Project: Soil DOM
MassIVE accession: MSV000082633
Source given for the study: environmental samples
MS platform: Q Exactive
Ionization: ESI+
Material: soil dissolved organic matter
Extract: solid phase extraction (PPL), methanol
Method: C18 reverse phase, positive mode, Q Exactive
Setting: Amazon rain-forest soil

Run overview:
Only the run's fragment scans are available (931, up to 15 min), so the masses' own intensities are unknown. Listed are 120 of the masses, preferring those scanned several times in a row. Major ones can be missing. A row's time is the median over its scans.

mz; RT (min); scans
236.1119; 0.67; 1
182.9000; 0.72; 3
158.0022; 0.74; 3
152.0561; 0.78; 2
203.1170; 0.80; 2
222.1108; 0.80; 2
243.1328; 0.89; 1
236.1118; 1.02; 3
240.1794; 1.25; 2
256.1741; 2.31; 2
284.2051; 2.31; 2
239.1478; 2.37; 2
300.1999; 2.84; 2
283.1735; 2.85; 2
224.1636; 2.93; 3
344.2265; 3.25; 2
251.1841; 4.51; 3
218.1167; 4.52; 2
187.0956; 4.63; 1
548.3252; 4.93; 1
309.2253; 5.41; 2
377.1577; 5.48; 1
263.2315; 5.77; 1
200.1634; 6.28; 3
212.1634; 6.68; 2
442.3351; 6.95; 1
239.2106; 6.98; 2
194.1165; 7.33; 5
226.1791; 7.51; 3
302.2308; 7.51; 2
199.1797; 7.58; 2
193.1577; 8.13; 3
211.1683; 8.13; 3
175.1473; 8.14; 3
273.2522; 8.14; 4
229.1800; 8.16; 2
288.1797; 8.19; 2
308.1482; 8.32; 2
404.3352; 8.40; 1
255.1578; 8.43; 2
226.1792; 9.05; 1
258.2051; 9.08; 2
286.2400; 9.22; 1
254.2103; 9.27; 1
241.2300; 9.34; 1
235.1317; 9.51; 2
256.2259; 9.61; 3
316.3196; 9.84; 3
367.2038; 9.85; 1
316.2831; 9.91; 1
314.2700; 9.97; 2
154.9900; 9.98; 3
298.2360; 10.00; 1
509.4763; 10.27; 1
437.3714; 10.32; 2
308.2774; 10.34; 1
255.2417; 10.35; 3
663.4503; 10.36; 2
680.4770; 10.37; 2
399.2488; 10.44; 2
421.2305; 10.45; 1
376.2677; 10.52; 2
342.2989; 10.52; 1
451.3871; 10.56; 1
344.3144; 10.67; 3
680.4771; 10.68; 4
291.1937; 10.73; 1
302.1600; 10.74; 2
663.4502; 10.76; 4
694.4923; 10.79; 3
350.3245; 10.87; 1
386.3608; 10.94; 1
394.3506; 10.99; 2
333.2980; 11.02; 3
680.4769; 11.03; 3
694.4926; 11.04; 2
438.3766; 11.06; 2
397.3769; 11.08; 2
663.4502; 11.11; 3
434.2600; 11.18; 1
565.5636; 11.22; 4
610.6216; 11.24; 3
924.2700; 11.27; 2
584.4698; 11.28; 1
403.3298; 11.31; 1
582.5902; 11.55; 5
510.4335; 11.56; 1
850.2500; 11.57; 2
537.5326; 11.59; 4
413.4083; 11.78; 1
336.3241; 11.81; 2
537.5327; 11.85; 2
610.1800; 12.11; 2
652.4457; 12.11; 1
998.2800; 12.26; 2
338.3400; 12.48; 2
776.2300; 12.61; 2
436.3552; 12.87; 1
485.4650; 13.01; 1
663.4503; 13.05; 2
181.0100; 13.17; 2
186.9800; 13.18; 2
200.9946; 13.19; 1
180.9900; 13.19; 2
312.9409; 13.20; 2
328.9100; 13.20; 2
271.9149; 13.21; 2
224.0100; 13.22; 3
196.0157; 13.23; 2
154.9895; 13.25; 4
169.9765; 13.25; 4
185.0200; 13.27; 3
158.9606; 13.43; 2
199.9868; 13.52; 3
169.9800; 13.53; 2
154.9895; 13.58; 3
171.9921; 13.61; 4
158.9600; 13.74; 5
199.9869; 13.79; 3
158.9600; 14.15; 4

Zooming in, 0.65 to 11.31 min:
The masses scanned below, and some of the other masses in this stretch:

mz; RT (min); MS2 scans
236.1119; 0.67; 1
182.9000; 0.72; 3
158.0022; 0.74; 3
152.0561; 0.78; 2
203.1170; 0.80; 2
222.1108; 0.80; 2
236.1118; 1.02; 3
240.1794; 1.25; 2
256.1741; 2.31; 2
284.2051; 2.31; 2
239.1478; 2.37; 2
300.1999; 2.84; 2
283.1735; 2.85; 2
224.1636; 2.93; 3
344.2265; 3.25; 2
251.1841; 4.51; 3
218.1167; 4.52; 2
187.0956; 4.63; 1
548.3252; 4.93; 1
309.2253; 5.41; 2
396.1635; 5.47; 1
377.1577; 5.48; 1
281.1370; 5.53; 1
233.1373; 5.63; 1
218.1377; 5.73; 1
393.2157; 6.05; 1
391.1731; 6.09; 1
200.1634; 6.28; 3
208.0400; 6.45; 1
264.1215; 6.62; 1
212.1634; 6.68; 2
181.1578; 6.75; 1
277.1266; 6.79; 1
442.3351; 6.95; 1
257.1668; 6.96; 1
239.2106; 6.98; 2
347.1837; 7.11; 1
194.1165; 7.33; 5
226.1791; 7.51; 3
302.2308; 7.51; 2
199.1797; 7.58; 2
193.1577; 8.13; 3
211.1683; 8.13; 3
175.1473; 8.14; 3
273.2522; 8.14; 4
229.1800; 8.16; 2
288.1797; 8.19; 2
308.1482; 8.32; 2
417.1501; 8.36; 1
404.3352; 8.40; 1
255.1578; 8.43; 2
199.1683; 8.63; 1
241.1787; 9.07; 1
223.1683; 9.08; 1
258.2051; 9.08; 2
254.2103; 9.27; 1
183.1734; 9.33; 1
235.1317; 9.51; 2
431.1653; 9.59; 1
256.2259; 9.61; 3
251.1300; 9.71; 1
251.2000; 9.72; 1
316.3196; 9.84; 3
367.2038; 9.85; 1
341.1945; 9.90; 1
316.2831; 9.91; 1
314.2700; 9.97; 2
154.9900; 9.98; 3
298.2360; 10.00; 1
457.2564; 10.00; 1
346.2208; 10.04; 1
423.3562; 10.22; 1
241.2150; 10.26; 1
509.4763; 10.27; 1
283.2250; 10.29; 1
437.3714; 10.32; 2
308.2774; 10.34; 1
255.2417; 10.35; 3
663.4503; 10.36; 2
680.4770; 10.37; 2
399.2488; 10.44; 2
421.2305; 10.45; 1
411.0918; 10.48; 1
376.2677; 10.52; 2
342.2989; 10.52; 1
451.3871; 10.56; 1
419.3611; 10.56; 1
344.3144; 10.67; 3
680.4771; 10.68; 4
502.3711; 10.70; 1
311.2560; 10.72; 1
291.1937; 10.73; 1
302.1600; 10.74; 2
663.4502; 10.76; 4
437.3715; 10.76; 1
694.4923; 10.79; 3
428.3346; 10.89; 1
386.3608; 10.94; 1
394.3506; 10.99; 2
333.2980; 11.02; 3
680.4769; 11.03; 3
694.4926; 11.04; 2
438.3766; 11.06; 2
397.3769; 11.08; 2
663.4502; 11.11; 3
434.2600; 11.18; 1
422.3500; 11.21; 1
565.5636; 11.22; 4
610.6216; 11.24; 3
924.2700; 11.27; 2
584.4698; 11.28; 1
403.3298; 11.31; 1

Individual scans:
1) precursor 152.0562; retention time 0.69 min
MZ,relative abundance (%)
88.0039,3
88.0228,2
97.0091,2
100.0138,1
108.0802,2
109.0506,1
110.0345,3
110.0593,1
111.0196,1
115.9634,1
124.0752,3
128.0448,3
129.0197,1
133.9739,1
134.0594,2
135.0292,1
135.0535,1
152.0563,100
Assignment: Ion formula C5H6N5O+; adduct and structure open.

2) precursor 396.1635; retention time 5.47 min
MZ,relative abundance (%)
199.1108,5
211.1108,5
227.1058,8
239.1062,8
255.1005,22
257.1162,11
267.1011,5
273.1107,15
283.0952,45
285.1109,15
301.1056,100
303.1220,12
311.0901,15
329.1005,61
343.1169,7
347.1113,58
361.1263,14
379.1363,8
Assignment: Ion C19H26NO8+, likely [M+NH4]+ of C19H22O8; structure open. (p = 1.00).
Annotated peaks: 379.1363: C19H23O8+ (loss of NH3); 361.1263: C19H21O7+ (loss of H2O + NH3); 347.1113: C18H19O7+; 343.1169: C19H19O6+ (loss of 2 H2O + NH3); 329.1005: C18H17O6+; 311.0901: C18H15O5+; 303.1220: C17H19O5+ (loss of C2H7NO3); 301.1056: C17H17O5+; 285.1109: C17H17O4+; 283.0952: C17H15O4+; 273.1107: C16H17O4+ (loss of C3H9NO4); 267.1011: C17H15O3+; 257.1162: C16H17O3+ (loss of C3H9NO5); 255.1005: C16H15O3+; 239.1062: C16H15O2+; 227.1058: C15H15O2+ (loss of C4H11NO6); 211.1108: C15H15O+ (loss of C4H11NO7); 199.1108: C14H15O+ (loss of C5H11NO7)

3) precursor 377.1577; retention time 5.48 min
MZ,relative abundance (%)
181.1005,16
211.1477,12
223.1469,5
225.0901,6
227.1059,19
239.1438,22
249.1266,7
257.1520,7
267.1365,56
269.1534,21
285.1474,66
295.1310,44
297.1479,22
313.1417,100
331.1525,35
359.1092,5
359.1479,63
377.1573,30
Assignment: Ion formula C20H25O7+; adduct and structure open. (p = 0.99).
Annotated peaks: 377.1573: C20H25O7+ (precursor); 359.1479: C20H23O6+ (loss of H2O); 331.1525: C19H23O5+ (loss of CH2O2); 313.1417: C19H21O4+ (loss of CH2O2 + H2O); 297.1479: C19H21O3+ (loss of CH4O4); 295.1310: C19H19O3+; 285.1474: C18H21O3+ (loss of C2H4O4); 269.1534: C18H21O2+ (loss of C2H4O5); 267.1365: C18H19O2+ (loss of C2H6O5); 257.1520: C17H21O2+ (loss of C3H4O5); 249.1266: C18H17O+; 227.1059: C15H15O2+ (loss of C5H10O5); 225.0901: C15H13O2+ (loss of C5H12O5); 223.1469: C17H19+ (loss of C3H6O7); 211.1477: C16H19+ (loss of C4H6O7); 181.1005: C14H13+ (loss of C6H12O7)

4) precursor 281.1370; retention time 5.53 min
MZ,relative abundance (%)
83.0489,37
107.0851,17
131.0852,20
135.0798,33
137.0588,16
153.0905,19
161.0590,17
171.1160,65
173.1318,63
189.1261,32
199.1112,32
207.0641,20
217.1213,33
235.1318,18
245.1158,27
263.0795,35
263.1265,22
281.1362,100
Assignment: Ion C15H21O5+, likely [M+H]+ of C15H20O5; structure open. (p = 0.91).
Annotated peaks: 281.1362: C15H21O5+ (precursor); 263.1265: C15H19O4+ (loss of H2O); 245.1158: C15H17O3+ (loss of 2 H2O); 235.1318: C14H19O3+ (loss of CH2O2); 217.1213: C14H17O2+ (loss of CH2O2 + H2O); 207.0641: C11H11O4+ (loss of C4H10O); 199.1112: C14H15O+; 189.1261: C13H17O+ (loss of C2H4O4); 173.1318: C13H17+ (loss of C2H4O5); 171.1160: C13H15+ (loss of C2H6O5); 161.0590: C10H9O2+ (loss of C5H12O3); 153.0905: C9H13O2+ (loss of C6H8O3); 137.0588: C8H9O2+ (loss of C7H12O3); 135.0798: C9H11O+ (loss of C6H10O4); 131.0852: C10H11+ (loss of C5H10O5); 107.0851: C8H11+ (loss of C7H10O5); 83.0489: C5H7O+ (loss of C10H14O4)

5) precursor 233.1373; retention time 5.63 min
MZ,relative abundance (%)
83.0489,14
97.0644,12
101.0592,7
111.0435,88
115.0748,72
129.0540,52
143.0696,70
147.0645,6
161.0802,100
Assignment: Ion C11H21O5+, likely [M+H]+ of C11H20O5; structure open. (p = 1.00).
Annotated peaks: 161.0802: C7H13O4+ (loss of C4H8O); 147.0645: C6H11O4+ (loss of C5H10O); 143.0696: C7H11O3+ (loss of C4H10O2); 129.0540: C6H9O3+ (loss of C5H12O2); 115.0748: C6H11O2+ (loss of C5H10O3); 111.0435: C6H7O2+; 101.0592: C5H9O2+ (loss of C6H12O3); 97.0644: C6H9O+ (loss of C5H12O4); 83.0489: C5H7O+ (loss of C6H14O4)
Candidates for C11H20O5 [M+H]+, with the chance of each: 26% 6-O-(4-hydroxybutyl) 1-O-methyl hexanedioate, COC(=O)CCCCC(=O)OCCCCO; 16% 7-(4-hydroxybutoxy)-7-oxoheptanoic acid, O=C(O)CCCCCC(=O)OCCCCO; 3% neopentyl glycol adipate, CC(C)(CO)COC(=O)CCCCC(=O)O; 55% not listed

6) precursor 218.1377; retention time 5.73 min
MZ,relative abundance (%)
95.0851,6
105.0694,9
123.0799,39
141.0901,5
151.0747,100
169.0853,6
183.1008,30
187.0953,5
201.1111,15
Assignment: Ion formula C10H20NO4+; adduct and structure open. (p = 1.00).
Annotated peaks: 201.1111: C10H17O4+ (loss of NH3); 187.0953: C9H15O4+ (loss of CH5N); 183.1008: C10H15O3+ (loss of H2O + NH3); 169.0853: C9H13O3+; 151.0747: C9H11O2+; 141.0901: C8H13O2+ (loss of C2H7NO2); 123.0799: C8H11O+; 105.0694: C8H9+; 95.0851: C7H11+ (loss of C3H9NO4)

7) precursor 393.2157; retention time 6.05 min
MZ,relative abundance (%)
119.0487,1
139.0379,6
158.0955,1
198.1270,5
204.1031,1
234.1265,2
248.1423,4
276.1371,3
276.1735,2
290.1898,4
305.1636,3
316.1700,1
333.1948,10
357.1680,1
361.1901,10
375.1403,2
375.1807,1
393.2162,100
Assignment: Ion C24H29N2O3+, likely [M+H]+ of C24H28N2O3; structure open. (p = 0.85).
Annotated peaks: 393.2162: C24H29N2O3+ (precursor); 375.1807: C24H25NO3+•; 361.1901: C23H25N2O2+ (loss of CH4O); 333.1948: C22H25N2O+ (loss of C2H4O2); 305.1636: C20H21N2O+ (loss of C4H8O2); 290.1898: C21H24N+ (loss of C3H5NO3); 276.1735: C20H22N+ (loss of C4H7NO3); 276.1371: C19H18NO+ (loss of C5H11NO2); 248.1423: C18H18N+ (loss of C6H11NO3); 234.1265: C17H16N+ (loss of C7H13NO3); 198.1270: C14H16N+ (loss of C10H13NO3); 158.0955: C11H12N+; 139.0379: C7H7O3+; 119.0487: C8H7O+

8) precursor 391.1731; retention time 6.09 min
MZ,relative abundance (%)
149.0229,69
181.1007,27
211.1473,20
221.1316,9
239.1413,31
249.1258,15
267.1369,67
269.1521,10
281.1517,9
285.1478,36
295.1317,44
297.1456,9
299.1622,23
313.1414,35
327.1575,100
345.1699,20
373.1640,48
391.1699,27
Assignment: Ion C21H27O7+, likely [M+H]+ of C21H26O7; structure open. (p = 0.92).
Annotated peaks: 391.1699: C21H27O7+ (precursor); 373.1640: C21H25O6+ (loss of H2O); 327.1575: C20H23O4+ (loss of CH2O2 + H2O); 313.1414: C19H21O4+ (loss of C2H6O3); 299.1622: C19H23O3+ (loss of C2H4O4); 295.1317: C19H19O3+; 285.1478: C18H21O3+ (loss of C3H6O4); 281.1517: C19H21O2+ (loss of C2H6O5); 269.1521: C18H21O2+ (loss of C3H6O5); 267.1369: C18H19O2+ (loss of C3H8O5); 249.1258: C18H17O+; 239.1413: C17H19O+ (loss of C4H8O6); 221.1316: C17H17+ (loss of C4H10O7); 211.1473: C16H19+ (loss of C5H8O7); 181.1007: C14H13+; 149.0229: C8H5O3+

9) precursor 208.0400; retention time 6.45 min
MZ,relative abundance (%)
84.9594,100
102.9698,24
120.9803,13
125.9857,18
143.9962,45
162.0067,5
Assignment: Reads as inorganic or metal-containing ion. (p = 0.80)

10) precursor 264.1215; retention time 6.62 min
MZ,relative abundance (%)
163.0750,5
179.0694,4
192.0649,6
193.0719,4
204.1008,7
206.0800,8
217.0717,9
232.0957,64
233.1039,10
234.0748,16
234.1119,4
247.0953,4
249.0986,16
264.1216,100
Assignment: Ion formula C14H18NO4+; adduct and structure open. (p = 1.00).
Annotated peaks: 264.1216: C14H18NO4+ (precursor); 249.0986: C13H15NO4+•; 247.0953: C14H15O4+ (loss of NH3); 234.1119: C13H16NO3+ (loss of CH2O); 234.0748: C12H12NO4+ (loss of C2H6); 233.1039: C13H15NO3+•; 232.0957: C13H14NO3+ (loss of CH4O); 217.0717: C12H11NO3+•; 206.0800: C11H12NO3+ (loss of C3H6O); 204.1008: C12H14NO2+ (loss of C2H4O2); 192.0649: C10H10NO3+ (loss of C4H8O); 179.0694: C10H11O3+ (loss of C4H7NO); 163.0750: C10H11O2+ (loss of C4H7NO2)

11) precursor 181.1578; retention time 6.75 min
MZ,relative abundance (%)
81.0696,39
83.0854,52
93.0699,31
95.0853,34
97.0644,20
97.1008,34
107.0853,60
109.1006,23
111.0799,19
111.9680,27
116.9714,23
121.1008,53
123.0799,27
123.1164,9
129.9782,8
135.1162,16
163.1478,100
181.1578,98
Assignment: Ion formula C12H21O+; adduct and structure open. (p = 1.00).
Annotated peaks: 181.1578: C12H21O+ (precursor); 163.1478: C12H19+ (loss of H2O); 135.1162: C10H15+ (loss of C2H6O); 123.1164: C9H15+ (loss of C3H6O); 123.0799: C8H11O+ (loss of C4H10); 121.1008: C9H13+ (loss of C3H8O); 111.0799: C7H11O+ (loss of C5H10); 109.1006: C8H13+ (loss of C4H8O); 107.0853: C8H11+ (loss of C4H10O); 97.1008: C7H13+ (loss of C5H8O); 97.0644: C6H9O+ (loss of C6H12); 95.0853: C7H11+ (loss of C5H10O); 93.0699: C7H9+ (loss of C5H12O); 83.0854: C6H11+ (loss of C6H10O); 81.0696: C6H9+ (loss of C6H12O)

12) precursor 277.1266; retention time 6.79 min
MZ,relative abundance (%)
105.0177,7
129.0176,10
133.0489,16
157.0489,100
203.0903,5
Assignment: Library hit: Triethyl citrate; C12H20O7; [M+H]+; CCOC(=O)CC(O)(CC(=O)OCC)C(=O)OCC.
Annotated peaks: 203.0903: C9H15O5+ (loss of C3H6O2); 157.0489: C7H9O4+ (loss of C5H12O3); 133.0489: C5H9O4+ (loss of C7H12O3); 129.0176: C5H5O4+ (loss of C7H16O3); 105.0177: C3H5O4+ (loss of C9H16O3)

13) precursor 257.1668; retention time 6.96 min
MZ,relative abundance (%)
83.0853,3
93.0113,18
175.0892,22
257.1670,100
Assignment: Ion C13H25N2OS+, likely [M+H]+ of C13H24N2OS; structure open. (p = 0.98).
Annotated peaks: 257.1670: C13H25N2OS+ (precursor); 175.0892: C7H15N2OS+ (loss of C6H10); 83.0853: C6H11+ (loss of C7H14N2OS)

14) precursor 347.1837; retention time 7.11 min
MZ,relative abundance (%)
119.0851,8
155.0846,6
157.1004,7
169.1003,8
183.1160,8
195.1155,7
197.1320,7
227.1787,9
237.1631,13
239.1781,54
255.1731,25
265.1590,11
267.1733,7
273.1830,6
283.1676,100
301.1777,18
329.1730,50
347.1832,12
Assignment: Ion C20H27O5+, likely [M+H]+ of C20H26O5; structure open. (p = 0.84).
Annotated peaks: 347.1832: C20H27O5+ (precursor); 329.1730: C20H25O4+ (loss of H2O); 301.1777: C19H25O3+ (loss of CH2O2); 283.1676: C19H23O2+ (loss of CH2O2 + H2O); 273.1830: C18H25O2+ (loss of C2H2O3); 267.1733: C19H23O+ (loss of CH4O4); 255.1731: C18H23O+ (loss of C2H4O4); 239.1781: C18H23+ (loss of C2H4O5); 237.1631: C18H21+ (loss of C2H6O5); 227.1787: C17H23+ (loss of C3H4O5); 197.1320: C15H17+ (loss of C5H10O5); 195.1155: C15H15+ (loss of C5H12O5); 183.1160: C14H15+ (loss of C6H12O5); 169.1003: C13H13+ (loss of C7H14O5); 157.1004: C12H13+ (loss of C8H14O5); 155.0846: C12H11+ (loss of C8H16O5); 119.0851: C9H11+
Candidates for C20H26O5 [M+H]+, with the chance of each: 7% 1beta-methyl-gibberellin A4, C=C1CC23CC1CCC2C12OC(=O)C(C)(C(O)CC1C)C2C3C(=O)O; 4% Gibberellin A37, C=C1CC23CC1CCC2C12CCC(O)C(C)(C(=O)OC1)C2C3C(=O)O; 4% Gibberellin A44, C=C1CC23CC1(O)CCC2C12CCCC(C)(C(=O)OC1)C2C3C(=O)O; 4% 2beta-methyl-gibberellin A4, C=C1CC23CC1CCC2C12CC(C)C(O)C(C)(C(=O)O1)C2C3C(=O)O; 4% C=C1CC23CC1CC(O)C2C12CCCC(C)(C(=O)OC1)C2C3C(=O)O; 77% not listed

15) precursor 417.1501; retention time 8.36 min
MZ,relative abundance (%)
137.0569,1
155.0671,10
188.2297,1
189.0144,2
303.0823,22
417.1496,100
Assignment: Ion C20H26NaO8+, likely [M+Na]+ of C20H26O8; structure open. (p = 0.99).
Annotated peaks: 417.1496: C20H26NaO8+ (precursor); 303.0823: C14H16NaO6+ (loss of C6H10O2); 189.0144: C8H6NaO4+; 155.0671: C6H12NaO3+; 137.0569: C6H10NaO2+
Candidates for C20H26O8 [M+Na]+, with the chance of each: 23% 6-[2-(5-carboxypentoxycarbonyl)benzoyl]oxyhexanoic acid, O=C(O)CCCCCOC(=O)c1ccccc1C(=O)OCCCCCC(=O)O; 3% bis(2-hydroxyhexanoyl) benzene-1,2-dicarboxylate, CCCCC(O)C(=O)OC(=O)c1ccccc1C(=O)OC(=O)C(O)CCCC; 3% CC(C)(C)C(OC(=O)c1ccccc1C(=O)OC(C(=O)O)C(C)(C)C)C(=O)O; 71% not listed

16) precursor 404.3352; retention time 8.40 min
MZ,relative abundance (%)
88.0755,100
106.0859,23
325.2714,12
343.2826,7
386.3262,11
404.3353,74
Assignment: Ion C22H46NO5+, likely [M+H]+ of C22H45NO5; structure open. (p = 0.97). Class: Fatty Acyls.
Annotated peaks: 404.3353: C22H46NO5+ (precursor); 343.2826: C20H39O4+ (loss of C2H7NO); 325.2714: C20H37O3+; 106.0859: C4H12NO2+; 88.0755: C4H10NO+
Candidates for C22H45NO5 [M+H]+, with the chance of each: 15% CCCCCCCCC(O)C(O)CCCCCCCC(=O)N(CCO)CCO (in silico); 85% not listed

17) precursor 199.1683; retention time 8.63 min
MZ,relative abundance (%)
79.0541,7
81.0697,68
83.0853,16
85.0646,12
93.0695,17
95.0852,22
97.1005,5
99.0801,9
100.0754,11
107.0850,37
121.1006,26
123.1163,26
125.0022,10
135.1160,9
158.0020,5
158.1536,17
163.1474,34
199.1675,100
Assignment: Ion formula C12H23O2+; adduct and structure open. (p = 1.00).
Annotated peaks: 199.1675: C12H23O2+ (precursor); 163.1474: C12H19+ (loss of 2 H2O); 135.1160: C10H15+; 123.1163: C9H15+ (loss of C3H8O2); 121.1006: C9H13+; 107.0850: C8H11+; 99.0801: C6H11O+ (loss of C6H12O); 97.1005: C7H13+ (loss of C5H10O2); 95.0852: C7H11+ (loss of C5H12O2); 93.0695: C7H9+; 85.0646: C5H9O+ (loss of C7H14O); 83.0853: C6H11+ (loss of C6H12O2); 81.0697: C6H9+ (loss of C6H14O2); 79.0541: C6H7+

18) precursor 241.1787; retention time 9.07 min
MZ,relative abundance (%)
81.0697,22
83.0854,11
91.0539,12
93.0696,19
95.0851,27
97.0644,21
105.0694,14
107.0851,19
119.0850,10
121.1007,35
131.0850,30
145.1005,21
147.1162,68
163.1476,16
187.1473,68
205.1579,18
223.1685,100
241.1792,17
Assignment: Tentatively the lipid FA 14:2;O (C14H24O3, [M+H]+). (p = 0.51).
Annotated peaks: 241.1792: C14H25O3+ (precursor); 223.1685: C14H23O2+ (loss of H2O); 205.1579: C14H21O+ (loss of 2 H2O); 187.1473: C14H19+ (loss of 3 H2O); 163.1476: C12H19+ (loss of C2H6O3); 147.1162: C11H15+; 145.1005: C11H13+; 131.0850: C10H11+; 121.1007: C9H13+ (loss of C5H12O3); 119.0850: C9H11+; 107.0851: C8H11+ (loss of C6H14O3); 105.0694: C8H9+; 97.0644: C6H9O+ (loss of C8H16O2); 95.0851: C7H11+ (loss of C7H14O3); 93.0696: C7H9+ (loss of C7H16O3); 91.0539: C7H7+; 83.0854: C6H11+ (loss of C8H14O3); 81.0697: C6H9+ (loss of C8H16O3)

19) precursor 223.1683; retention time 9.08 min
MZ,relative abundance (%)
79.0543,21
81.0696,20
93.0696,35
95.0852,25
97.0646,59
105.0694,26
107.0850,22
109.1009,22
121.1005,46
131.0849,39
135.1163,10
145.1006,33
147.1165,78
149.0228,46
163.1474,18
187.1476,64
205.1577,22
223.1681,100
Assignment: Appears at about the same time as scan 18, and the two masses fit one molecule, C14H24O3, as [M+H]+ there and [M+H-H2O]+ here. That would make the ion C14H23O2+.
Annotated peaks: 223.1681: C14H23O2+ (precursor); 205.1577: C14H21O+ (loss of H2O); 187.1476: C14H19+ (loss of 2 H2O); 163.1474: C12H19+ (loss of C2H4O2); 147.1165: C11H15+ (loss of C3H8O2); 145.1006: C11H13+; 135.1163: C10H15+ (loss of C4H8O2); 121.1005: C9H13+ (loss of C5H10O2); 109.1009: C8H13+ (loss of C6H10O2); 107.0850: C8H11+ (loss of C6H12O2); 105.0694: C8H9+ (loss of C6H14O2); 97.0646: C6H9O+ (loss of C8H14O); 95.0852: C7H11+ (loss of C7H12O2); 93.0696: C7H9+ (loss of C7H14O2); 81.0696: C6H9+ (loss of C8H14O2); 79.0543: C6H7+ (loss of C8H16O2)

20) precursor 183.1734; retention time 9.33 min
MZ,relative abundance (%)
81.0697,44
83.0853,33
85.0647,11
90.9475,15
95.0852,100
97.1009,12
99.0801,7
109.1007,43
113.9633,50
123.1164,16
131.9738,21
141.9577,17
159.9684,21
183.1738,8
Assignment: Ion C12H23O+, likely [M+H]+ of C12H22O; structure open. (p = 0.80).
Annotated peaks: 183.1738: C12H23O+ (precursor); 123.1164: C9H15+ (loss of C3H8O); 109.1007: C8H13+ (loss of C4H10O); 99.0801: C6H11O+ (loss of C6H12); 97.1009: C7H13+ (loss of C5H10O); 95.0852: C7H11+ (loss of C5H12O); 85.0647: C5H9O+ (loss of C7H14); 83.0853: C6H11+ (loss of C6H12O); 81.0697: C6H9+ (loss of C6H14O)

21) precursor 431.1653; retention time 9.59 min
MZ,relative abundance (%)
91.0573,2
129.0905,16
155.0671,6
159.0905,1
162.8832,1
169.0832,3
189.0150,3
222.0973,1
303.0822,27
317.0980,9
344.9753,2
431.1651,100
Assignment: Ion C21H28NaO8+, likely [M+Na]+ of C21H28O8; structure open. (p = 0.98).
Annotated peaks: 431.1651: C21H28NaO8+ (precursor); 317.0980: C15H18NaO6+ (loss of C6H10O2); 303.0822: C14H16NaO6+ (loss of C7H12O2); 189.0150: C8H6NaO4+; 169.0832: C7H14NaO3+; 155.0671: C6H12NaO3+; 129.0905: C7H13O2+

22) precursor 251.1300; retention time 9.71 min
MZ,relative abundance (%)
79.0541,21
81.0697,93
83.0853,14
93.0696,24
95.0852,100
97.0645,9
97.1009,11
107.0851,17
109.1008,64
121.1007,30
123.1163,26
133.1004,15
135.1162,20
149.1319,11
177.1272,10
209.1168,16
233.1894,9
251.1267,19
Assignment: Ranked ion formulas (unconfirmed): C11H23O4S+ 0.79. If right, neutral C11H22O4S, [M+H]+. If C11H23O4S+: assigned product ions: 149.1319 C11H17+, 135.1162 C10H15+, 133.1004 C10H13+, 123.1163 C9H15+, 121.1007 C9H13+, 109.1008 C8H13+, 107.0851 C8H11+, 97.1009 C7H13+, 97.0645 C6H9O+, 95.0852 C7H11+, 93.0696 C7H9+, 83.0853 C6H11+, 81.0697 C6H9+, 79.0541 C6H7+.

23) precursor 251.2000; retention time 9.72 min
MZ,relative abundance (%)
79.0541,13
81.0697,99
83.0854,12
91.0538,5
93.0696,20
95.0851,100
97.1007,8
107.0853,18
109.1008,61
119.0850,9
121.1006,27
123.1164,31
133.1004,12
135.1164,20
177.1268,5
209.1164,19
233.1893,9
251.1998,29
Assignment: Ion formula C16H27O2+; adduct and structure open. (p = 1.00).
Annotated peaks: 251.1998: C16H27O2+ (precursor); 233.1893: C16H25O+ (loss of H2O); 177.1268: C12H17O+ (loss of C4H10O); 135.1164: C10H15+ (loss of C6H12O2); 133.1004: C10H13+ (loss of C6H14O2); 123.1164: C9H15+ (loss of C7H12O2); 121.1006: C9H13+ (loss of C7H14O2); 119.0850: C9H11+ (loss of C7H16O2); 109.1008: C8H13+ (loss of C8H14O2); 107.0853: C8H11+ (loss of C8H16O2); 97.1007: C7H13+ (loss of C9H14O2); 95.0851: C7H11+ (loss of C9H16O2); 93.0696: C7H9+ (loss of C9H18O2); 91.0538: C7H7+ (loss of C9H20O2); 83.0854: C6H11+ (loss of C10H16O2); 81.0697: C6H9+ (loss of C10H18O2); 79.0541: C6H7+ (loss of C10H20O2)

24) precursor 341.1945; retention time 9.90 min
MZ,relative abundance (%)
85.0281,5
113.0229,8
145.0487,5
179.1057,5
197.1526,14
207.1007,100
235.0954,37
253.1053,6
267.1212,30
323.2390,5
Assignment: Ion C18H29O6+, likely [M+H]+ of C18H28O6; structure open. (p = 0.90).
Annotated peaks: 267.1212: C14H19O5+ (loss of C4H10O); 253.1053: C13H17O5+ (loss of C5H12O); 207.1007: C12H15O3+ (loss of C6H14O3); 197.1526: C12H21O2+ (loss of C6H8O4); 179.1057: C11H15O2+ (loss of C7H14O4); 145.0487: C6H9O4+ (loss of C12H20O2); 113.0229: C5H5O3+; 85.0281: C4H5O2+

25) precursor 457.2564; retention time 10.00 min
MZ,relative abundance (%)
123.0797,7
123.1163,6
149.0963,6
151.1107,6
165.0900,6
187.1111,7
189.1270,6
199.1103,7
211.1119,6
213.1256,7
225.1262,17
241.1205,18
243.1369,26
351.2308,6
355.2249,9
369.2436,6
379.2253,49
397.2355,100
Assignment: Ion formula C27H37O6+; adduct and structure open. (p = 1.00).
Annotated peaks: 397.2355: C25H33O4+ (loss of C2H4O2); 379.2253: C25H31O3+ (loss of C2H6O3); 355.2249: C23H31O3+ (loss of C4H6O3); 351.2308: C24H31O2+ (loss of C3H6O4); 243.1369: C16H19O2+; 241.1205: C16H17O2+; 225.1262: C16H17O+; 213.1256: C15H17O+; 199.1103: C14H15O+; 189.1270: C13H17O+; 187.1111: C13H15O+; 165.0900: C10H13O2+; 151.1107: C10H15O+; 149.0963: C10H13O+; 123.1163: C9H15+; 123.0797: C8H11O+

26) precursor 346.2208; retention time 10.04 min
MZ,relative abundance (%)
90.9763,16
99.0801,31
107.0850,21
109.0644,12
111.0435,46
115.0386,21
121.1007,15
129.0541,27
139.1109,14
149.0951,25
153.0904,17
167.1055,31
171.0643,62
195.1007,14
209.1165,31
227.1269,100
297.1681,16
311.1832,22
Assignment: Ion C17H32NO6+, likely [M+NH4]+ of C17H28O6; structure open. (p = 0.97).
Annotated peaks: 311.1832: C17H27O5+ (loss of H2O + NH3); 297.1681: C16H25O5+; 227.1269: C12H19O4+ (loss of C5H13NO2); 171.0643: C8H11O4+ (loss of C9H21NO2); 167.1055: C10H15O2+ (loss of C7H17NO4); 153.0904: C9H13O2+ (loss of C8H19NO4); 149.0951: C10H13O+; 139.1109: C9H15O+; 129.0541: C6H9O3+; 121.1007: C9H13+; 115.0386: C5H7O3+; 111.0435: C6H7O2+; 109.0644: C7H9O+; 107.0850: C8H11+; 99.0801: C6H11O+

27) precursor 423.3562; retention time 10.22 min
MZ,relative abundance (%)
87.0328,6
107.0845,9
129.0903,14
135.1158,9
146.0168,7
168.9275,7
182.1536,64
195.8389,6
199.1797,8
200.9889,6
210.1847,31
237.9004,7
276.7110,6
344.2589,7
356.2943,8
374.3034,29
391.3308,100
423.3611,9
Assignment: Ion formula C25H47N2O3+; adduct and structure open. (p = 0.94).
Annotated peaks: 423.3611: C25H47N2O3+ (precursor); 391.3308: C24H43N2O2+ (loss of CH4O); 374.3034: C24H40NO2+; 356.2943: C24H38NO+; 210.1847: C13H24NO+; 199.1797: C11H23N2O+; 182.1536: C11H20NO+; 135.1158: C10H15+; 129.0903: C7H13O2+; 107.0845: C8H11+

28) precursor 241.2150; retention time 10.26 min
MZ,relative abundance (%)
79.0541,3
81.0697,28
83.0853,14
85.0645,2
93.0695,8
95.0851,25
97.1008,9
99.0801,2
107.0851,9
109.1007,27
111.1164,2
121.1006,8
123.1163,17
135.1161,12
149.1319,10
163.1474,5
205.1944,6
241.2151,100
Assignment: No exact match. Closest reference: FA 20:2 ([M+H]+ 309.2788), shifted by -68.0626 (-C5H8). That gives C15H28O2 ([M+H]+). Treat the relationship as a lead only.
Annotated peaks: 241.2151: C15H29O2+ (precursor); 205.1944: C15H25+ (loss of 2 H2O); 163.1474: C12H19+; 123.1163: C9H15+ (loss of C6H14O2); 121.1006: C9H13+; 111.1164: C8H15+ (loss of C7H14O2); 109.1007: C8H13+ (loss of C7H16O2); 107.0851: C8H11+; 99.0801: C6H11O+ (loss of C9H18O); 97.1008: C7H13+ (loss of C8H16O2); 95.0851: C7H11+ (loss of C8H18O2); 93.0695: C7H9+; 85.0645: C5H9O+ (loss of C10H20O); 83.0853: C6H11+ (loss of C9H18O2); 81.0697: C6H9+ (loss of C9H20O2); 79.0541: C6H7+

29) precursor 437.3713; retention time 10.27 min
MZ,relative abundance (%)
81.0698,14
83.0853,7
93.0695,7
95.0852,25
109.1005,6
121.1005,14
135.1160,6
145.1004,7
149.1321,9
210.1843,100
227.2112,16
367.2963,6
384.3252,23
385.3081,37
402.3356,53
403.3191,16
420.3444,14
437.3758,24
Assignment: Ion formula C26H49N2O3+; adduct and structure open. (p = 0.93).
Annotated peaks: 437.3758: C26H49N2O3+ (precursor); 420.3444: C26H46NO3+ (loss of NH3); 402.3356: C26H44NO2+ (loss of H2O + NH3); 384.3252: C26H42NO+ (loss of 2 H2O + NH3); 227.2112: C13H27N2O+; 210.1843: C13H24NO+; 149.1321: C11H17+; 145.1004: C11H13+; 135.1160: C10H15+; 121.1005: C9H13+; 109.1005: C8H13+; 95.0852: C7H11+; 93.0695: C7H9+; 83.0853: C6H11+; 81.0698: C6H9+

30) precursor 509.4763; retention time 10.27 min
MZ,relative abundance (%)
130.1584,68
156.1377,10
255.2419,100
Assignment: Ion formula C30H61N4O2+; adduct and structure open. (p = 0.98).
Annotated peaks: 255.2419: C15H31N2O+; 156.1377: C9H18NO+; 130.1584: C8H20N+

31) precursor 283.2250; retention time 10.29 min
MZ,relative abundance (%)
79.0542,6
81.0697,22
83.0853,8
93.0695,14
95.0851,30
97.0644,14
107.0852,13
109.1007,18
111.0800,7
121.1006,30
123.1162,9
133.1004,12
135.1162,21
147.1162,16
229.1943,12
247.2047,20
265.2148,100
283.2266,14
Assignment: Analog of FA 18:2;O; mass difference -14.0157, -CH2. Likely C17H30O3, observed as [M+H]+. Reads as one CH2 fewer (demethylated form or lower homolog). The link is tentative.
Annotated peaks: 283.2266: C17H31O3+ (precursor); 265.2148: C17H29O2+ (loss of H2O); 247.2047: C17H27O+ (loss of 2 H2O); 229.1943: C17H25+ (loss of 3 H2O); 147.1162: C11H15+; 135.1162: C10H15+ (loss of C7H16O3); 133.1004: C10H13+; 123.1162: C9H15+ (loss of C8H16O3); 121.1006: C9H13+ (loss of C8H18O3); 111.0800: C7H11O+ (loss of C10H20O2); 109.1007: C8H13+ (loss of C9H18O3); 107.0852: C8H11+ (loss of C9H20O3); 97.0644: C6H9O+ (loss of C11H22O2); 95.0851: C7H11+ (loss of C10H20O3); 93.0695: C7H9+ (loss of C10H22O3); 83.0853: C6H11+; 81.0697: C6H9+; 79.0542: C6H7+

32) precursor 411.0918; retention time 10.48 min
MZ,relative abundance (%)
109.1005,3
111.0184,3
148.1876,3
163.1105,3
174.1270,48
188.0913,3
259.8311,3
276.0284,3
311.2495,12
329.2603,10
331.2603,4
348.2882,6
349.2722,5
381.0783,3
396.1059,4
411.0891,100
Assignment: Fragments with one fitting formula: 174.1270 C12H16N+, 111.0184 C4H3N2O2+, 109.1005 C8H13+.

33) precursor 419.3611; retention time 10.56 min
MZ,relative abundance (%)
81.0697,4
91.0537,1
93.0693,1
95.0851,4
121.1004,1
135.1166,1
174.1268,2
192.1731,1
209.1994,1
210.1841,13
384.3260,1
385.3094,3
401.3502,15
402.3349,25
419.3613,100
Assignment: Ion formula C26H47N2O2+; adduct and structure open. (p = 0.99).
Annotated peaks: 419.3613: C26H47N2O2+ (precursor); 402.3349: C26H44NO2+ (loss of NH3); 401.3502: C26H45N2O+ (loss of H2O); 210.1841: C13H24NO+; 209.1994: C13H25N2+; 192.1731: C13H22N+; 174.1268: C12H16N+; 135.1166: C10H15+; 121.1004: C9H13+; 95.0851: C7H11+; 93.0693: C7H9+; 91.0537: C7H7+; 81.0697: C6H9+

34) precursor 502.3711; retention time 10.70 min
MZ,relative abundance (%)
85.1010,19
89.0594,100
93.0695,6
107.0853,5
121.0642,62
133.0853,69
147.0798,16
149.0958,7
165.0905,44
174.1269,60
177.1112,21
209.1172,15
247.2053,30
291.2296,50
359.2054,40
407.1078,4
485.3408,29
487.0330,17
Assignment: Ion formula C27H52NO7+; adduct and structure open. (p = 1.00).
Annotated peaks: 359.2054: C18H31O7+ (loss of C9H21N); 247.2053: C17H27O+; 209.1172: C12H17O3+; 174.1269: C12H16N+; 165.0905: C10H13O2+; 149.0958: C10H13O+; 147.0798: C10H11O+; 121.0642: C8H9O+; 107.0853: C8H11+; 93.0695: C7H9+; 85.1010: C6H13+

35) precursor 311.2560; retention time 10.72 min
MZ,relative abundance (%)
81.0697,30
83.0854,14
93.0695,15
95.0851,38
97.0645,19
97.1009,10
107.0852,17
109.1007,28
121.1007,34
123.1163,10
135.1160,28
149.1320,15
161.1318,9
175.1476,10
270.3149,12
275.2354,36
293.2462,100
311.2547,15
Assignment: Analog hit: FA 20:2 | [M+H]+ | delta +1.9793 | +O -CH2. Likely C19H34O3, observed as [M+H]+. The formula is firmer than the structure.
Annotated peaks: 311.2547: C19H35O3+ (precursor); 293.2462: C19H33O2+ (loss of H2O); 275.2354: C19H31O+ (loss of 2 H2O); 161.1318: C12H17+; 149.1320: C11H17+ (loss of C8H18O3); 135.1160: C10H15+ (loss of C9H20O3); 123.1163: C9H15+ (loss of C10H20O3); 121.1007: C9H13+ (loss of C10H22O3); 109.1007: C8H13+; 107.0852: C8H11+; 97.1009: C7H13+; 97.0645: C6H9O+; 95.0851: C7H11+; 93.0695: C7H9+; 83.0854: C6H11+; 81.0697: C6H9+

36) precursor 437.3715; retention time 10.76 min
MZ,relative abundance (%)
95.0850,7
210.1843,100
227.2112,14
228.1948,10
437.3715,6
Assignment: Ion formula C26H49N2O3+; adduct and structure open. (p = 0.98).
Annotated peaks: 437.3715: C26H49N2O3+ (precursor); 228.1948: C13H26NO2+; 227.2112: C13H27N2O+; 210.1843: C13H24NO+; 95.0850: C7H11+

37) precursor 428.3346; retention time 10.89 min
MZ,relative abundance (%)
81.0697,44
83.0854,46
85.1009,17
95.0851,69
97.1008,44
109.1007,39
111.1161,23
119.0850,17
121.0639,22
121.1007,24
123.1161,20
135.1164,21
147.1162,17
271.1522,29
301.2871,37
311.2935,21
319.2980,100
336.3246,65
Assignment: Ion formula C24H46NO5+; adduct and structure open. (p = 0.96).
Annotated peaks: 336.3246: C22H42NO+ (loss of C2H4O4); 319.2980: C22H39O+ (loss of C2H7NO4); 311.2935: C20H39O2+ (loss of C4H7NO3); 301.2871: C22H37+; 271.1522: C14H23O5+ (loss of C10H23N); 147.1162: C11H15+; 135.1164: C10H15+; 123.1161: C9H15+; 121.1007: C9H13+; 121.0639: C8H9O+; 119.0850: C9H11+; 111.1161: C8H15+; 109.1007: C8H13+; 97.1008: C7H13+; 95.0851: C7H11+; 85.1009: C6H13+; 83.0854: C6H11+; 81.0697: C6H9+

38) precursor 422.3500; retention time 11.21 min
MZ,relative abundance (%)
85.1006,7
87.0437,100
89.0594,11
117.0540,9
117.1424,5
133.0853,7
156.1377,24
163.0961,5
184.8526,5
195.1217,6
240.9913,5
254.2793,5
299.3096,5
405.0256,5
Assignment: Fragments with one fitting formula: 156.1377 C9H18NO+, 133.0853 C6H13O3+, 117.0540 C5H9O3+, 89.0594 C4H9O2+, 87.0437 C4H7O2+, 85.1006 C6H13+.

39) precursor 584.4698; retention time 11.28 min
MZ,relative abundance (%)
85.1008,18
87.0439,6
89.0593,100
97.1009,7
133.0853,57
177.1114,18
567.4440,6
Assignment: Tentatively CCCCCCCCCCCCCCOCCOCCOCCOCCOCCOCCOCCOCCO or a related isomer (C30H62O9, [M+NH4]+). (p = 0.65). Class: Organooxygen compounds.
Annotated peaks: 567.4440: C30H63O9+ (loss of NH3); 177.1114: C8H17O4+; 133.0853: C6H13O3+; 97.1009: C7H13+; 89.0593: C4H9O2+; 87.0439: C4H7O2+; 85.1008: C6H13+

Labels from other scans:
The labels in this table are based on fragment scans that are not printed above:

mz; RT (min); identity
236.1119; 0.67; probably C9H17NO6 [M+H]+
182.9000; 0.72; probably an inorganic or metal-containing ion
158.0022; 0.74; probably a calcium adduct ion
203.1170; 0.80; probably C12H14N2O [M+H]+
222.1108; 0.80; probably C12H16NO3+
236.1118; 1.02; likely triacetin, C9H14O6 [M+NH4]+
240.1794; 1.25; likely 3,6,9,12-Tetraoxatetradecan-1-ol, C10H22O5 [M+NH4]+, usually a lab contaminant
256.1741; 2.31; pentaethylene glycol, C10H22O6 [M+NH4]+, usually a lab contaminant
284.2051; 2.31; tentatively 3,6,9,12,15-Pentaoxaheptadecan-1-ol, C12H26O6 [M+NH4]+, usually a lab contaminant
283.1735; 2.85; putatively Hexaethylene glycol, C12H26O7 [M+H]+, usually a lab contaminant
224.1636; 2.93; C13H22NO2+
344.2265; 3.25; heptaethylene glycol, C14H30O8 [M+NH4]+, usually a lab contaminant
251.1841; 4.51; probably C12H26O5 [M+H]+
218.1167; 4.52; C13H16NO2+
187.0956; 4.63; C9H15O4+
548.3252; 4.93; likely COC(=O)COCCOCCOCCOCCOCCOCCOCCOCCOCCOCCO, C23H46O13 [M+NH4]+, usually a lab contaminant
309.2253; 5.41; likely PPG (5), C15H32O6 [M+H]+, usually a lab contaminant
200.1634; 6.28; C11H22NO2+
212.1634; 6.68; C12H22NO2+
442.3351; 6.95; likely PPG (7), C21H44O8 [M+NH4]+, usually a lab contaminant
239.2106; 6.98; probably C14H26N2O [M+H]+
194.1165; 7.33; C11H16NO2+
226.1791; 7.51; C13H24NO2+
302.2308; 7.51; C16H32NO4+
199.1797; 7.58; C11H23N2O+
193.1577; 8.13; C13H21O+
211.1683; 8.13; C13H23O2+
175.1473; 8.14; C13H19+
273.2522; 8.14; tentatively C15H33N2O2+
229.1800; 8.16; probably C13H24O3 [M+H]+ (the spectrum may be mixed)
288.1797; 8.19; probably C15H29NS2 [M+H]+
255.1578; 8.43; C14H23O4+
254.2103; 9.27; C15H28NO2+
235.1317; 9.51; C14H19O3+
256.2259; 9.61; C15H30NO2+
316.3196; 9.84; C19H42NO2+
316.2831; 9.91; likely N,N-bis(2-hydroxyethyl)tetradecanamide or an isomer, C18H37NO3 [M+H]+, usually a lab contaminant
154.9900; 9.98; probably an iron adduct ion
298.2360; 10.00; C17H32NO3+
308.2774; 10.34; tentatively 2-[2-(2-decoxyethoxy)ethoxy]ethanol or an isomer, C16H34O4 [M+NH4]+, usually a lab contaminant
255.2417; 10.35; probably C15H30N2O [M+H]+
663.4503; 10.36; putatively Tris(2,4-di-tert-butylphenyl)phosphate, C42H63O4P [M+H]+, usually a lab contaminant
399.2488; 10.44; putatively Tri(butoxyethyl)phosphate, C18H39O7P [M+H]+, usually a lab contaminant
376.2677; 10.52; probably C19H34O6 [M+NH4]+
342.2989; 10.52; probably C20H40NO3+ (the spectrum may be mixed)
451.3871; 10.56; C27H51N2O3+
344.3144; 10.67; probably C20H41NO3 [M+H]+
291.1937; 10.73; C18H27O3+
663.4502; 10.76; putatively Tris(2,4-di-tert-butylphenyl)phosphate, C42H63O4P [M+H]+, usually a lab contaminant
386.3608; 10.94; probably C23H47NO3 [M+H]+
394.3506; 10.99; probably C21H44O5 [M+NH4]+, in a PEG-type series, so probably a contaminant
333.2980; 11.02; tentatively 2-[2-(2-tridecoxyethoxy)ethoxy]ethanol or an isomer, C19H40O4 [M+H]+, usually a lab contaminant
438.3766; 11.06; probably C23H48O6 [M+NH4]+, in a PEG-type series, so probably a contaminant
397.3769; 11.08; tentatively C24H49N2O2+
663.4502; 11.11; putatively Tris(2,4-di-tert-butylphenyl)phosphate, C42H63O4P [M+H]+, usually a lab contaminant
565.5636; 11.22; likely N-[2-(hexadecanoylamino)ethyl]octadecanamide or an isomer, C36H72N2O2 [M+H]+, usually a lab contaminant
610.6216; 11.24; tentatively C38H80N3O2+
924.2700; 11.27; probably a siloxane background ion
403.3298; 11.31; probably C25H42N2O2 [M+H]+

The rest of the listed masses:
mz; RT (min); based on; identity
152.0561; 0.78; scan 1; probably C5H6N5O+
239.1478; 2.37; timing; probably [M+H]+ of the molecule that gives 256.1741 (pentaethylene glycol), usually a lab contaminant
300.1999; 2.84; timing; probably [M+NH4]+ of the molecule that gives 283.1735 (putatively Hexaethylene glycol), usually a lab contaminant
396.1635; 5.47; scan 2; probably C19H22O8 [M+NH4]+
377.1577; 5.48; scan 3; C20H25O7+
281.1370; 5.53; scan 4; probably C15H20O5 [M+H]+
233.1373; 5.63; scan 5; probably C11H20O5 [M+H]+
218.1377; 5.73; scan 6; C10H20NO4+
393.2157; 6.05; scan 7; probably C24H28N2O3 [M+H]+
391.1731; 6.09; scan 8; probably C21H26O7 [M+H]+
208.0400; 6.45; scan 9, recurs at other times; probably an inorganic or metal-containing ion (perhaps background, or a peak's tail)
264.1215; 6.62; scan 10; C14H18NO4+
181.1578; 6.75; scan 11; C12H21O+
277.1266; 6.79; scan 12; putatively Triethyl citrate, C12H20O7 [M+H]+, usually a lab contaminant
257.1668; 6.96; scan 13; probably C13H24N2OS [M+H]+
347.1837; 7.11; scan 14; probably C20H26O5 [M+H]+
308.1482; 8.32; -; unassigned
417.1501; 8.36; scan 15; probably C20H26O8 [M+Na]+
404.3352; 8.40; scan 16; probably C22H45NO5 [M+H]+
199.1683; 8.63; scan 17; C12H23O2+
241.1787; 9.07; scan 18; tentatively FA 14:2;O, C14H24O3 [M+H]+
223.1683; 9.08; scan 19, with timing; probably [M+H-H2O]+ of the molecule that gives 241.1787 (tentatively FA 14:2;O)
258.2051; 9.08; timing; probably [M+NH4]+ of the molecule that gives 241.1787 (tentatively FA 14:2;O)
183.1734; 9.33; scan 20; probably C12H22O [M+H]+
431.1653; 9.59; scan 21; probably C21H28O8 [M+Na]+
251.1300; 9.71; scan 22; unassigned
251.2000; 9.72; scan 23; C16H27O2+
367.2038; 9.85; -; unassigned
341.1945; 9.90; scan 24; probably C18H28O6 [M+H]+
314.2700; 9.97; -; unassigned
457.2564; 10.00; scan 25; C27H37O6+
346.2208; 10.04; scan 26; probably C17H28O6 [M+NH4]+
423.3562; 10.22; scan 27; C25H47N2O3+
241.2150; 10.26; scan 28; probably C15H28O2 [M+H]+
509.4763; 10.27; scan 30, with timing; probably [2M+H]+ of the molecule that gives 255.2417 (C15H30N2O)
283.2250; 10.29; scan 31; probably C17H30O3 [M+H]+
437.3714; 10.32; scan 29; C26H49N2O3+
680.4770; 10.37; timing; probably [M+NH4]+ of the molecule that gives 663.4503 (putatively Tris(2,4-di-tert-butylphenyl)phosphate), usually a lab contaminant
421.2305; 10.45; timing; probably [M+Na]+ of the molecule that gives 399.2488 (putatively Tri(butoxyethyl)phosphate), usually a lab contaminant
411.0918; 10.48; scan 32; unassigned
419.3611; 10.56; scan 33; C26H47N2O2+
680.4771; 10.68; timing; probably [M+NH4]+ of the molecule that gives 663.4502 (putatively Tris(2,4-di-tert-butylphenyl)phosphate), usually a lab contaminant
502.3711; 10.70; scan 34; C27H52NO7+, in a PEG-type series, so probably a contaminant
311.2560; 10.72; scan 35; probably C19H34O3 [M+H]+
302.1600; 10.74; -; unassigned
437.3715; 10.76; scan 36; C26H49N2O3+
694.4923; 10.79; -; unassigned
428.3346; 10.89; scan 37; C24H46NO5+
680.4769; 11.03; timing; probably [M+NH4]+ of the molecule that gives 663.4502 (putatively Tris(2,4-di-tert-butylphenyl)phosphate), usually a lab contaminant
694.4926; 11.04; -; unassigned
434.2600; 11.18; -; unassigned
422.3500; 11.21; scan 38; unassigned
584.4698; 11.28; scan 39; tentatively CCCCCCCCCCCCCCOCCOCCOCCOCCOCCOCCOCCOCCO or an isomer, C30H62O9 [M+NH4]+, usually a lab contaminant

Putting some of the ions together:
- At 2.31 min, 2 masses probably come from one molecule, pentaethylene glycol (C10H22O6), usually a lab contaminant: 256.1741 [M+NH4]+ and 239.1478 [M+H]+.
- At 2.85 min, 2 masses probably come from one molecule, putatively Hexaethylene glycol (C12H26O7), usually a lab contaminant: 283.1735 [M+H]+ and 300.1999 [M+NH4]+.
- At 9.07 min, 3 masses probably come from one molecule, tentatively FA 14:2;O (C14H24O3): 241.1787 [M+H]+, 258.2051 [M+NH4]+ and 223.1683 [M+H-H2O]+.
- At 10.35 min, 2 masses probably come from one molecule, C15H30N2O: 255.2417 [M+H]+ and 509.4763 [2M+H]+.
- At 10.36 min, 2 masses probably come from one molecule, putatively Tris(2,4-di-tert-butylphenyl)phosphate (C42H63O4P), usually a lab contaminant: 663.4503 [M+H]+ and 680.4770 [M+NH4]+.
- At 10.44 min, 2 masses probably come from one molecule, putatively Tri(butoxyethyl)phosphate (C18H39O7P), usually a lab contaminant: 399.2488 [M+H]+ and 421.2305 [M+Na]+.
- At 10.76 min, 2 masses probably come from one molecule, putatively Tris(2,4-di-tert-butylphenyl)phosphate (C42H63O4P), usually a lab contaminant: 663.4502 [M+H]+ and 680.4771 [M+NH4]+.
- At 11.11 min, 2 masses probably come from one molecule, putatively Tris(2,4-di-tert-butylphenyl)phosphate (C42H63O4P), usually a lab contaminant: 663.4502 [M+H]+ and 680.4769 [M+NH4]+.